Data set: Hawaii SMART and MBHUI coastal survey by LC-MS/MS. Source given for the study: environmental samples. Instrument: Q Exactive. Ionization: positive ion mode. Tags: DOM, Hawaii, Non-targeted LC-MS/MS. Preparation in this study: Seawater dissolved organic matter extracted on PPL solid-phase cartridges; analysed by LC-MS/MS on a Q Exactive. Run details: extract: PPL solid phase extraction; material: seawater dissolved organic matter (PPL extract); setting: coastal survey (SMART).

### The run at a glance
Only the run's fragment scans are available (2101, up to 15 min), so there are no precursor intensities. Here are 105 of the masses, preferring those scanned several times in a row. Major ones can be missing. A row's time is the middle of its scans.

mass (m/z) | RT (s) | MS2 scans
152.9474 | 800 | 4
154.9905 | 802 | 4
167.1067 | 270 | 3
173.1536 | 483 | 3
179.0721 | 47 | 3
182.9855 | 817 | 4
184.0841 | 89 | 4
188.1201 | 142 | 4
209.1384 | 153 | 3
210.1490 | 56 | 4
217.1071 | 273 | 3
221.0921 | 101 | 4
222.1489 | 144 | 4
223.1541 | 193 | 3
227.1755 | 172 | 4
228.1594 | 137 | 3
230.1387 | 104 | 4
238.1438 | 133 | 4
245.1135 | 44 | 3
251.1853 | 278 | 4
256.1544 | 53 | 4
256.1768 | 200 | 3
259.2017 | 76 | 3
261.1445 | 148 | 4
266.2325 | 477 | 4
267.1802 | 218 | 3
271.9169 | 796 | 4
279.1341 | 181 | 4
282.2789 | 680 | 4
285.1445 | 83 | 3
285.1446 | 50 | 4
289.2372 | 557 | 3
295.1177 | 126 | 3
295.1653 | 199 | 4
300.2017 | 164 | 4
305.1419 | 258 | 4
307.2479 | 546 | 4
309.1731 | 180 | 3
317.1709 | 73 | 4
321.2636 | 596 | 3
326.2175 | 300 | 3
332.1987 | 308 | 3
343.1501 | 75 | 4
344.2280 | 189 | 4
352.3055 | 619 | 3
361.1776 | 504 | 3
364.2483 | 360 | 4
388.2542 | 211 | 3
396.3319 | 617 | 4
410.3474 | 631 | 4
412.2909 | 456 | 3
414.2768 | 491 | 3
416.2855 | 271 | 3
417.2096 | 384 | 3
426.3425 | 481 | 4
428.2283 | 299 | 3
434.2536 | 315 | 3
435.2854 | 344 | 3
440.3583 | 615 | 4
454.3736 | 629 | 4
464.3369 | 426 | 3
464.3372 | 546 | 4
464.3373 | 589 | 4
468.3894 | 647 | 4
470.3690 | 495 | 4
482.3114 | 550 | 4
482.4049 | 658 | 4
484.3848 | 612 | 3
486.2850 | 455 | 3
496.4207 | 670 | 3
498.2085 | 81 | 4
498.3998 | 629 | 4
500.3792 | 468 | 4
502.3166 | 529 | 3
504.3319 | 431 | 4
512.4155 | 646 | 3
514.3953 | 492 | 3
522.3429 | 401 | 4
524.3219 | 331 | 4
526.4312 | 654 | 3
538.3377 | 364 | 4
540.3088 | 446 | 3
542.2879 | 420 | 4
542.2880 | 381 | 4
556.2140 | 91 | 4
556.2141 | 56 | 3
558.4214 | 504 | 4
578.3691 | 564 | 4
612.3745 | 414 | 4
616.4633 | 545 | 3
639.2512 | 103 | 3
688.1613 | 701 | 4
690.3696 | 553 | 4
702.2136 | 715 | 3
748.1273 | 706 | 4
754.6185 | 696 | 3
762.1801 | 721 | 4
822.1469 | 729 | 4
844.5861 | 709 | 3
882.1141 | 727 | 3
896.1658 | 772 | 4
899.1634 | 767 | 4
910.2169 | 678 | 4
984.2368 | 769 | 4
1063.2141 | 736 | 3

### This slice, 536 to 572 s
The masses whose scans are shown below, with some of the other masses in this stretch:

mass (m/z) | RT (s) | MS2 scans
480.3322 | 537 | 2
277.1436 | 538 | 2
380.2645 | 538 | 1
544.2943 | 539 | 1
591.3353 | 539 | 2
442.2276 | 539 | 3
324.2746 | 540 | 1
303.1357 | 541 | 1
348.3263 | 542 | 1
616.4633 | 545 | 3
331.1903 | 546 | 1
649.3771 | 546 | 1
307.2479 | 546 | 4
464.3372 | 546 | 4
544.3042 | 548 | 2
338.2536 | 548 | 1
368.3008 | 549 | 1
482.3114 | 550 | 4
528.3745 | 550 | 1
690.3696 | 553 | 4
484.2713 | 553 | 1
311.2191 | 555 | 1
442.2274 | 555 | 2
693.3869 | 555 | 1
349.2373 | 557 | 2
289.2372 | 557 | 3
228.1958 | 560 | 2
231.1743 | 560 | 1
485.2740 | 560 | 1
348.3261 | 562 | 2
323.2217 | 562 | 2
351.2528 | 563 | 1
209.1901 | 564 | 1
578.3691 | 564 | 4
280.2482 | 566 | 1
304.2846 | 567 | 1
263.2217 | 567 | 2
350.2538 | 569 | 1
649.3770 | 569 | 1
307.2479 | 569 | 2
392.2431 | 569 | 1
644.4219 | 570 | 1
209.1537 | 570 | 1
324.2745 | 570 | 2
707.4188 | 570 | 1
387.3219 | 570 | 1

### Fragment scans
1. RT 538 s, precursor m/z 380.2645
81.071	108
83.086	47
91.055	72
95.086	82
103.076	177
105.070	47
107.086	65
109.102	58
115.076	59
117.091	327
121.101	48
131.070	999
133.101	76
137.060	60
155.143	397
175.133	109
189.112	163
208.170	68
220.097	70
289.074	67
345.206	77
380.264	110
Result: C18H38NO7+; most likely C18H34O7 as [M+NH4]+. No structure assigned. Estimated probability 0.88.
Peak formulas, by exact mass: 81.071: C6H9+; 83.086: C6H11+; 91.055: C7H7+; 95.086: C7H11+; 103.076: C5H11O2+; 105.070: C8H9+; 107.086: C8H11+; 109.102: C8H13+; 115.076: C6H11O2+; 117.091: C6H13O2+; 121.101: C9H13+; 131.070: C6H11O3+; 133.101: C10H13+; 137.060: C8H9O2+; 155.143: C10H19O+; 175.133: C9H19O3+; 189.112: C9H17O4+ (loss of C9H21NO3); 208.170: C13H22NO+; 380.264: C18H38NO7+ (precursor)

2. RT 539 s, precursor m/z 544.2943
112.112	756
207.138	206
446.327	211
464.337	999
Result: Best ion formula, uncertain: C27H46NO8S+. Estimated probability 0.50.
Peak formulas, by exact mass: 112.112: C7H14N+; 207.138: C13H19O2+; 446.327: C27H44NO4+ (loss of H2O4S); 464.337: C27H46NO5+ (loss of SO3)

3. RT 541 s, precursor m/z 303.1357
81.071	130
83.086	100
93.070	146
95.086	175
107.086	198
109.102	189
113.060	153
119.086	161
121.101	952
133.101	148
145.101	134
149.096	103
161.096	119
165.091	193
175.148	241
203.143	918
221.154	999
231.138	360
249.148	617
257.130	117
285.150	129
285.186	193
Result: Best ion formula, uncertain: C15H24ClO4+. This ion alone may not settle the call. Estimated probability 0.53.
Peak formulas, by exact mass: 81.071: C6H9+; 83.086: C6H11+; 93.070: C7H9+; 95.086: C7H11+; 107.086: C8H11+ (loss of C7H13ClO4); 109.102: C8H13+ (loss of C7H11ClO4); 113.060: C6H9O2+ (loss of C9H15ClO2); 119.086: C9H11+ (loss of C6H13ClO4); 121.101: C9H13+ (loss of C6H11ClO4); 133.101: C10H13+ (loss of C5H11ClO4); 145.101: C11H13+; 149.096: C10H13O+ (loss of C5H11ClO3); 161.096: C11H13O+; 165.091: C10H13O2+ (loss of C5H11ClO2); 175.148: C13H19+ (loss of C2H5ClO4); 203.143: C14H19O+; 221.154: C14H21O2+ (loss of CH3ClO2); 231.138: C15H19O2+; 249.148: C15H21O3+; 257.130: C14H22ClO2+ (loss of CH2O2)

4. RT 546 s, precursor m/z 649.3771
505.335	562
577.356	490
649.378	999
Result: Best ion formula, uncertain: C30H58NaO13+. Estimated probability 0.56.
Peak formulas, by exact mass: 505.335: C24H50NaO9+ (loss of C6H8O4); 577.356: C27H54NaO11+ (loss of C3H4O2); 649.378: C30H58NaO13+ (precursor)

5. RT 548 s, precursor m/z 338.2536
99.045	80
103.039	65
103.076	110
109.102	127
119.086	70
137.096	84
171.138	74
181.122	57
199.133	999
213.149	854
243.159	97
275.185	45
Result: C16H36NO6+; most likely C16H32O6 as [M+NH4]+. No structure assigned. Some main peaks are unassigned, so the spectrum may be mixed.

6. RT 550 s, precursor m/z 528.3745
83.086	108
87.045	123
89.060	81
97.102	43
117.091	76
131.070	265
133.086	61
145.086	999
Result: C25H54NO10+; most likely C25H50O10 as [M+NH4]+. No structure assigned. Estimated probability 0.82.
Peak formulas, by exact mass: 83.086: C6H11+; 87.045: C4H7O2+; 89.060: C4H9O2+; 97.102: C7H13+; 117.091: C6H13O2+; 131.070: C6H11O3+; 133.086: C6H13O3+; 145.086: C7H13O3+

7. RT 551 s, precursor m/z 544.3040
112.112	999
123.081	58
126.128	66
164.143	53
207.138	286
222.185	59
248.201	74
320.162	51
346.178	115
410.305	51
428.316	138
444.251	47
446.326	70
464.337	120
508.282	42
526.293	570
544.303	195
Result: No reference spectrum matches. Formula candidates: C29H47KNO6+ 0.38; C28H47ClNO7+ 0.10. Small ions: 164.143 C11H18N+, 126.128 C8H16N+, 123.081 C8H11O+, 112.112 C7H14N+.

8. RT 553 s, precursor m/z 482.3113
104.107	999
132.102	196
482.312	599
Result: Tentatively CCC=CCC=CCC=CCC=CCCC(=O)OCC(O)COC(OCC[N+](C)(C)C)C(=O)[O-] or a related isomer (C26H43NO7, [M+H]+). Estimated probability 0.51.
Peak formulas, by exact mass: 104.107: C5H14NO+; 132.102: C6H14NO2+; 482.312: C26H44NO7+ (precursor)

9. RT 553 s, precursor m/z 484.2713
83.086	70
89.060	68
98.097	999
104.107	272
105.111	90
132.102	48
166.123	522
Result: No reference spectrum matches. Formula candidates: C25H42NO6S+ 0.23. Small ions: 166.123 C10H16NO+, 104.107 C5H14NO+, 98.097 C6H12N+, 89.060 C4H9O2+, 83.086 C6H11+.

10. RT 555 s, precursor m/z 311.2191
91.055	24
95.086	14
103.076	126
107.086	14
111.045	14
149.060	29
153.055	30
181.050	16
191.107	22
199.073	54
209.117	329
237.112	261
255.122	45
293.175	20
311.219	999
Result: Best ion formula, uncertain: C16H32NaO4+. This ion alone may not settle the call.

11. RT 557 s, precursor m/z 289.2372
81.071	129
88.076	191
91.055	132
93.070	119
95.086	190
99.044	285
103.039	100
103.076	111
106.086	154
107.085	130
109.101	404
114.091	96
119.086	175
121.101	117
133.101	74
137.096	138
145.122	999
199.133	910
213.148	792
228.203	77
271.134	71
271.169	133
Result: Best ion formula, uncertain: C16H33O4+. Estimated probability 0.88.
Peak formulas, by exact mass: 81.071: C6H9+; 91.055: C7H7+; 93.070: C7H9+; 95.086: C7H11+; 99.044: C5H7O2+; 103.039: C4H7O3+ (loss of C12H26O); 103.076: C5H11O2+ (loss of C11H22O2); 107.085: C8H11+; 109.101: C8H13+; 119.086: C9H11+; 121.101: C9H13+; 133.101: C10H13+; 137.096: C9H13O+; 145.122: C8H17O2+ (loss of C8H16O2)

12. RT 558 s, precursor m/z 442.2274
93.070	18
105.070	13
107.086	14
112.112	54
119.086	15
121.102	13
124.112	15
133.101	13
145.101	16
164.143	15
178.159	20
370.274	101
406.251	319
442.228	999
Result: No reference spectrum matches. No formula scored well. Losses from the precursor: HCl to 406.251. Small ions: 112.112 C7H14N+, 93.070 C7H9+.

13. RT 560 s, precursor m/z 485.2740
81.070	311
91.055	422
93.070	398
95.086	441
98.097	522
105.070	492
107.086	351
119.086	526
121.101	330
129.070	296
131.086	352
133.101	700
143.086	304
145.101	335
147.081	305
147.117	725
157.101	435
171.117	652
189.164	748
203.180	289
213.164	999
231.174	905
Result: A weak lead: MGMG 16:4, C25H40O9, [M+H]+. Estimated probability 0.59.
Peak formulas, by exact mass: 81.070: C6H9+; 91.055: C7H7+; 93.070: C7H9+; 95.086: C7H11+; 105.070: C8H9+; 107.086: C8H11+; 119.086: C9H11+; 121.101: C9H13+; 129.070: C10H9+; 131.086: C10H11+; 133.101: C10H13+; 143.086: C11H11+; 145.101: C11H13+; 147.081: C10H11O+; 147.117: C11H15+; 157.101: C12H13+; 171.117: C13H15+; 189.164: C14H21+; 203.180: C15H23+; 213.164: C16H21+; 231.174: C16H23O+

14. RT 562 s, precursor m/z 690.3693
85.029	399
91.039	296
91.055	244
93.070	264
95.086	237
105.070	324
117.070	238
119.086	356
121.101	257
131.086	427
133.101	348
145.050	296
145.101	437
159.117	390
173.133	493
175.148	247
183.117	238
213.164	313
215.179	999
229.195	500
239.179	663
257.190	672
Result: Best ion formula, uncertain: C33H56NO14+.
Peak formulas, by exact mass: 85.029: C4H5O2+; 91.039: C3H7O3+; 91.055: C7H7+; 93.070: C7H9+; 95.086: C7H11+; 105.070: C8H9+; 117.070: C9H9+; 119.086: C9H11+; 121.101: C9H13+; 131.086: C10H11+; 133.101: C10H13+; 145.050: C6H9O4+; 145.101: C11H13+; 159.117: C12H15+; 173.133: C13H17+; 175.148: C13H19+; 183.117: C14H15+; 213.164: C16H21+; 215.179: C16H23+; 229.195: C17H25+; 239.179: C18H23+; 257.190: C18H25O+

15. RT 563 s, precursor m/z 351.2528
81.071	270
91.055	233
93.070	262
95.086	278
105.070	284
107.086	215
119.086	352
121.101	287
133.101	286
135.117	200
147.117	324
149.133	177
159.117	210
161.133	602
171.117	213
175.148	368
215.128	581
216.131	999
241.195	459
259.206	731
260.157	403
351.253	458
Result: Ion formula C21H35O4+; adduct and structure open. Estimated probability 1.00.
Peak formulas, by exact mass: 81.071: C6H9+; 91.055: C7H7+; 93.070: C7H9+; 95.086: C7H11+; 105.070: C8H9+; 107.086: C8H11+; 119.086: C9H11+; 121.101: C9H13+; 133.101: C10H13+; 135.117: C10H15+; 147.117: C11H15+; 149.133: C11H17+; 159.117: C12H15+ (loss of C9H20O4); 161.133: C12H17+ (loss of C9H18O4); 171.117: C13H15+; 175.148: C13H19+ (loss of C8H16O4); 215.128: C11H19O4+ (loss of C10H16); 241.195: C18H25+; 259.206: C18H27O+ (loss of C3H8O3); 351.253: C21H35O4+ (precursor)

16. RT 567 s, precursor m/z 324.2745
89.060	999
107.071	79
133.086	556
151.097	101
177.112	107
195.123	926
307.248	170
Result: [M+NH4]+ of C16H34O5, probably CCCCCCCCOCCOCCOCCOCCO. Estimated probability 0.72. Likely class: Organooxygen compounds.
Chance of each structure for C16H34O5 [M+NH4]+: CCCCCCCCOCCOCCOCCOCCO 72%; something else 28%
Peak formulas, by exact mass: 89.060: C4H9O2+ (*CCOCCO); 107.071: C4H11O3+ (*OCCOCCO); 133.086: C6H13O3+ (*CCOCCOCCO); 151.097: C6H15O4+ (*OCCOCCOCCO); 177.112: C8H17O4+ (*CCOCCOCCOCCO); 195.123: C8H19O5+ (*OCCOCCOCCOCCO); 307.248: C16H35O5+ (loss of NH3)

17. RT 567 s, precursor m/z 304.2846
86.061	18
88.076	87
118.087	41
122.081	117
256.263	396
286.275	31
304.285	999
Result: Tentatively N,N-bis(2-hydroxyethyl)tridecan-1-amine oxide, CCCCCCCCCCCCC[N+]([O-])(CCO)CCO or a related isomer (C17H37NO3, [M+H]+). Estimated probability 0.67.
Peak formulas, by exact mass: 86.061: C4H8NO+; 88.076: C4H10NO+; 118.087: C5H12NO2+ (loss of C12H26O); 122.081: C4H12NO3+ (loss of C13H26); 256.263: C16H34NO+ (loss of CH4O2); 286.275: C17H36NO2+ (loss of H2O); 304.285: C17H38NO3+ (precursor)

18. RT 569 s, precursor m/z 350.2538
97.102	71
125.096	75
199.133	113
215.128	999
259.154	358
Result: Ion formula C17H36NO6+; adduct and structure open. Some main peaks are unassigned, so the spectrum may be mixed.

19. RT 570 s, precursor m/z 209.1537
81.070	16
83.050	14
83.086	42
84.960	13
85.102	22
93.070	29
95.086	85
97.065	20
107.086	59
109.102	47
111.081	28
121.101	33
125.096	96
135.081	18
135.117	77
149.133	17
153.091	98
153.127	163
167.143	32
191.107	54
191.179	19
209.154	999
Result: Ion formula C13H21O2+; adduct and structure open. This scan alone may not settle the call. Estimated probability 0.98.
Peak formulas, by exact mass: 81.070: C6H9+ (loss of C7H12O2); 83.050: C5H7O+ (loss of C8H14O); 83.086: C6H11+ (loss of C7H10O2); 85.102: C6H13+ (loss of C7H8O2); 93.070: C7H9+ (loss of C6H12O2); 95.086: C7H11+ (loss of C6H10O2); 97.065: C6H9O+ (loss of C7H12O); 107.086: C8H11+ (loss of C5H10O2); 109.102: C8H13+ (loss of C5H8O2); 111.081: C7H11O+ (loss of C6H10O); 121.101: C9H13+ (loss of C4H8O2); 125.096: C8H13O+ (loss of C5H8O); 135.081: C9H11O+ (loss of C4H10O); 135.117: C10H15+ (loss of C3H6O2); 149.133: C11H17+ (loss of C2H4O2); 153.091: C9H13O2+ (loss of C4H8); 153.127: C10H17O+ (loss of C3H4O); 167.143: C11H19O+ (loss of C2H2O); 209.154: C13H21O2+ (precursor)

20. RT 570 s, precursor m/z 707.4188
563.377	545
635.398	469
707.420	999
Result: C33H64NaO14+; most likely C33H64O14 as [M+Na]+. No structure assigned. This ion alone may not settle the call. Estimated probability 0.72.
Peak formulas, by exact mass: 563.377: C27H56NaO10+ (loss of C6H8O4); 635.398: C30H60NaO12+ (loss of C3H4O2); 707.420: C33H64NaO14+ (precursor)

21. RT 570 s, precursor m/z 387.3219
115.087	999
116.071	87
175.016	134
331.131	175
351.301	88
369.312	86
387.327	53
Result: Tentatively 3-hydroxyhexadecanoyl ornithine, CCCCCCCCCCCCCC(O)CC(=O)NC(CCCN)C(=O)O or a related isomer (C21H42N2O4, [M+H]+). Estimated probability 0.52. Likely class: Carboxylic acids and derivatives.
Peak formulas, by exact mass: 115.087: C5H11N2O+; 116.071: C5H10NO2+; 351.301: C21H39N2O2+ (loss of 2 H2O); 369.312: C21H41N2O3+ (loss of H2O); 387.327: C21H43N2O4+ (precursor)

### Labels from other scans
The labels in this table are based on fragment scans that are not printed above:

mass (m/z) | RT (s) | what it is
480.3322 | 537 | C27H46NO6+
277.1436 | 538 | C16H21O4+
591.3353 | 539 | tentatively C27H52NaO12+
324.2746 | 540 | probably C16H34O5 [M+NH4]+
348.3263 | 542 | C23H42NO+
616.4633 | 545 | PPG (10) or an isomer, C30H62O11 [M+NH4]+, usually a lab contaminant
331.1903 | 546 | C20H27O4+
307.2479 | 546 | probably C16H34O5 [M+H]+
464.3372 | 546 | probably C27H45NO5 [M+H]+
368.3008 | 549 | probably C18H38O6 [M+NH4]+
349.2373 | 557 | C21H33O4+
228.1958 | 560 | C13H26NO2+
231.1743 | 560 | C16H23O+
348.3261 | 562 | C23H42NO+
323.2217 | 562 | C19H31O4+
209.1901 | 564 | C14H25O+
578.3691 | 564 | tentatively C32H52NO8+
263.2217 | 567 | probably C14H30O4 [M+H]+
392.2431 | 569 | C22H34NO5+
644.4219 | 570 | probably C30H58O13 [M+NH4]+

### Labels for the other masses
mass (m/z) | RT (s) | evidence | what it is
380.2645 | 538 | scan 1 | probably C18H34O7 [M+NH4]+
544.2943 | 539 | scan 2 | tentatively C27H46NO8S+
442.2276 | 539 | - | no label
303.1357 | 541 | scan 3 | tentatively C15H24ClO4+
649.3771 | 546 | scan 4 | tentatively C30H58NaO13+
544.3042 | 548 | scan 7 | no label
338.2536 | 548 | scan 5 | probably C16H32O6 [M+NH4]+ (the spectrum may be mixed)
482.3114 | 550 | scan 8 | tentatively CCC=CCC=CCC=CCC=CCCC(=O)OCC(O)COC(OCC[N+](C)(C)C)C(=O)[O-] or an isomer, C26H43NO7 [M+H]+
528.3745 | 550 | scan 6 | probably C25H50O10 [M+NH4]+
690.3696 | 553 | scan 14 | tentatively C33H56NO14+
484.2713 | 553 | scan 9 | no label
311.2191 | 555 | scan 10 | tentatively C16H32NaO4+
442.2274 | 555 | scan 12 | no label
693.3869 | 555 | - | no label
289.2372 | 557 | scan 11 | tentatively C16H33O4+
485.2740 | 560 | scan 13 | tentatively MGMG 16:4, C25H40O9 [M+H]+
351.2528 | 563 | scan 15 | C21H35O4+
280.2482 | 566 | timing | probably [M+NH4]+ of the molecule that gives 263.2217 (C14H30O4)
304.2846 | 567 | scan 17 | tentatively N,N-bis(2-hydroxyethyl)tridecan-1-amine oxide or an isomer, C17H37NO3 [M+H]+, usually a lab contaminant
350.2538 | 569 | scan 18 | probably C17H36NO6+ (the spectrum may be mixed)
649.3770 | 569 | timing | probably [M+Na]+ of the molecule that gives 644.4219 (C30H58O13)
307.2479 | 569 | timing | probably [M+H]+ of the molecule that gives 324.2745 (likely CCCCCCCCOCCOCCOCCOCCO), usually a lab contaminant
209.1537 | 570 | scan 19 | probably C13H21O2+
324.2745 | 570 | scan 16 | likely CCCCCCCCOCCOCCOCCOCCO, C16H34O5 [M+NH4]+, usually a lab contaminant
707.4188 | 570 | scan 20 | probably C33H64O14 [M+Na]+
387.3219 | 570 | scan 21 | tentatively 3-hydroxyhexadecanoyl ornithine or an isomer, C21H42N2O4 [M+H]+

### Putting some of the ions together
- At 567 s, 2 masses probably come from one molecule, C14H30O4: 263.2217 [M+H]+ and 280.2482 [M+NH4]+.
- At 570 s, 2 masses probably come from one molecule, C30H58O13: 644.4219 [M+NH4]+ and 649.3770 [M+Na]+.
- At 570 s, 2 masses probably come from one molecule, likely CCCCCCCCOCCOCCOCCOCCO (C16H34O5), usually a lab contaminant: 324.2745 [M+NH4]+ and 307.2479 [M+H]+.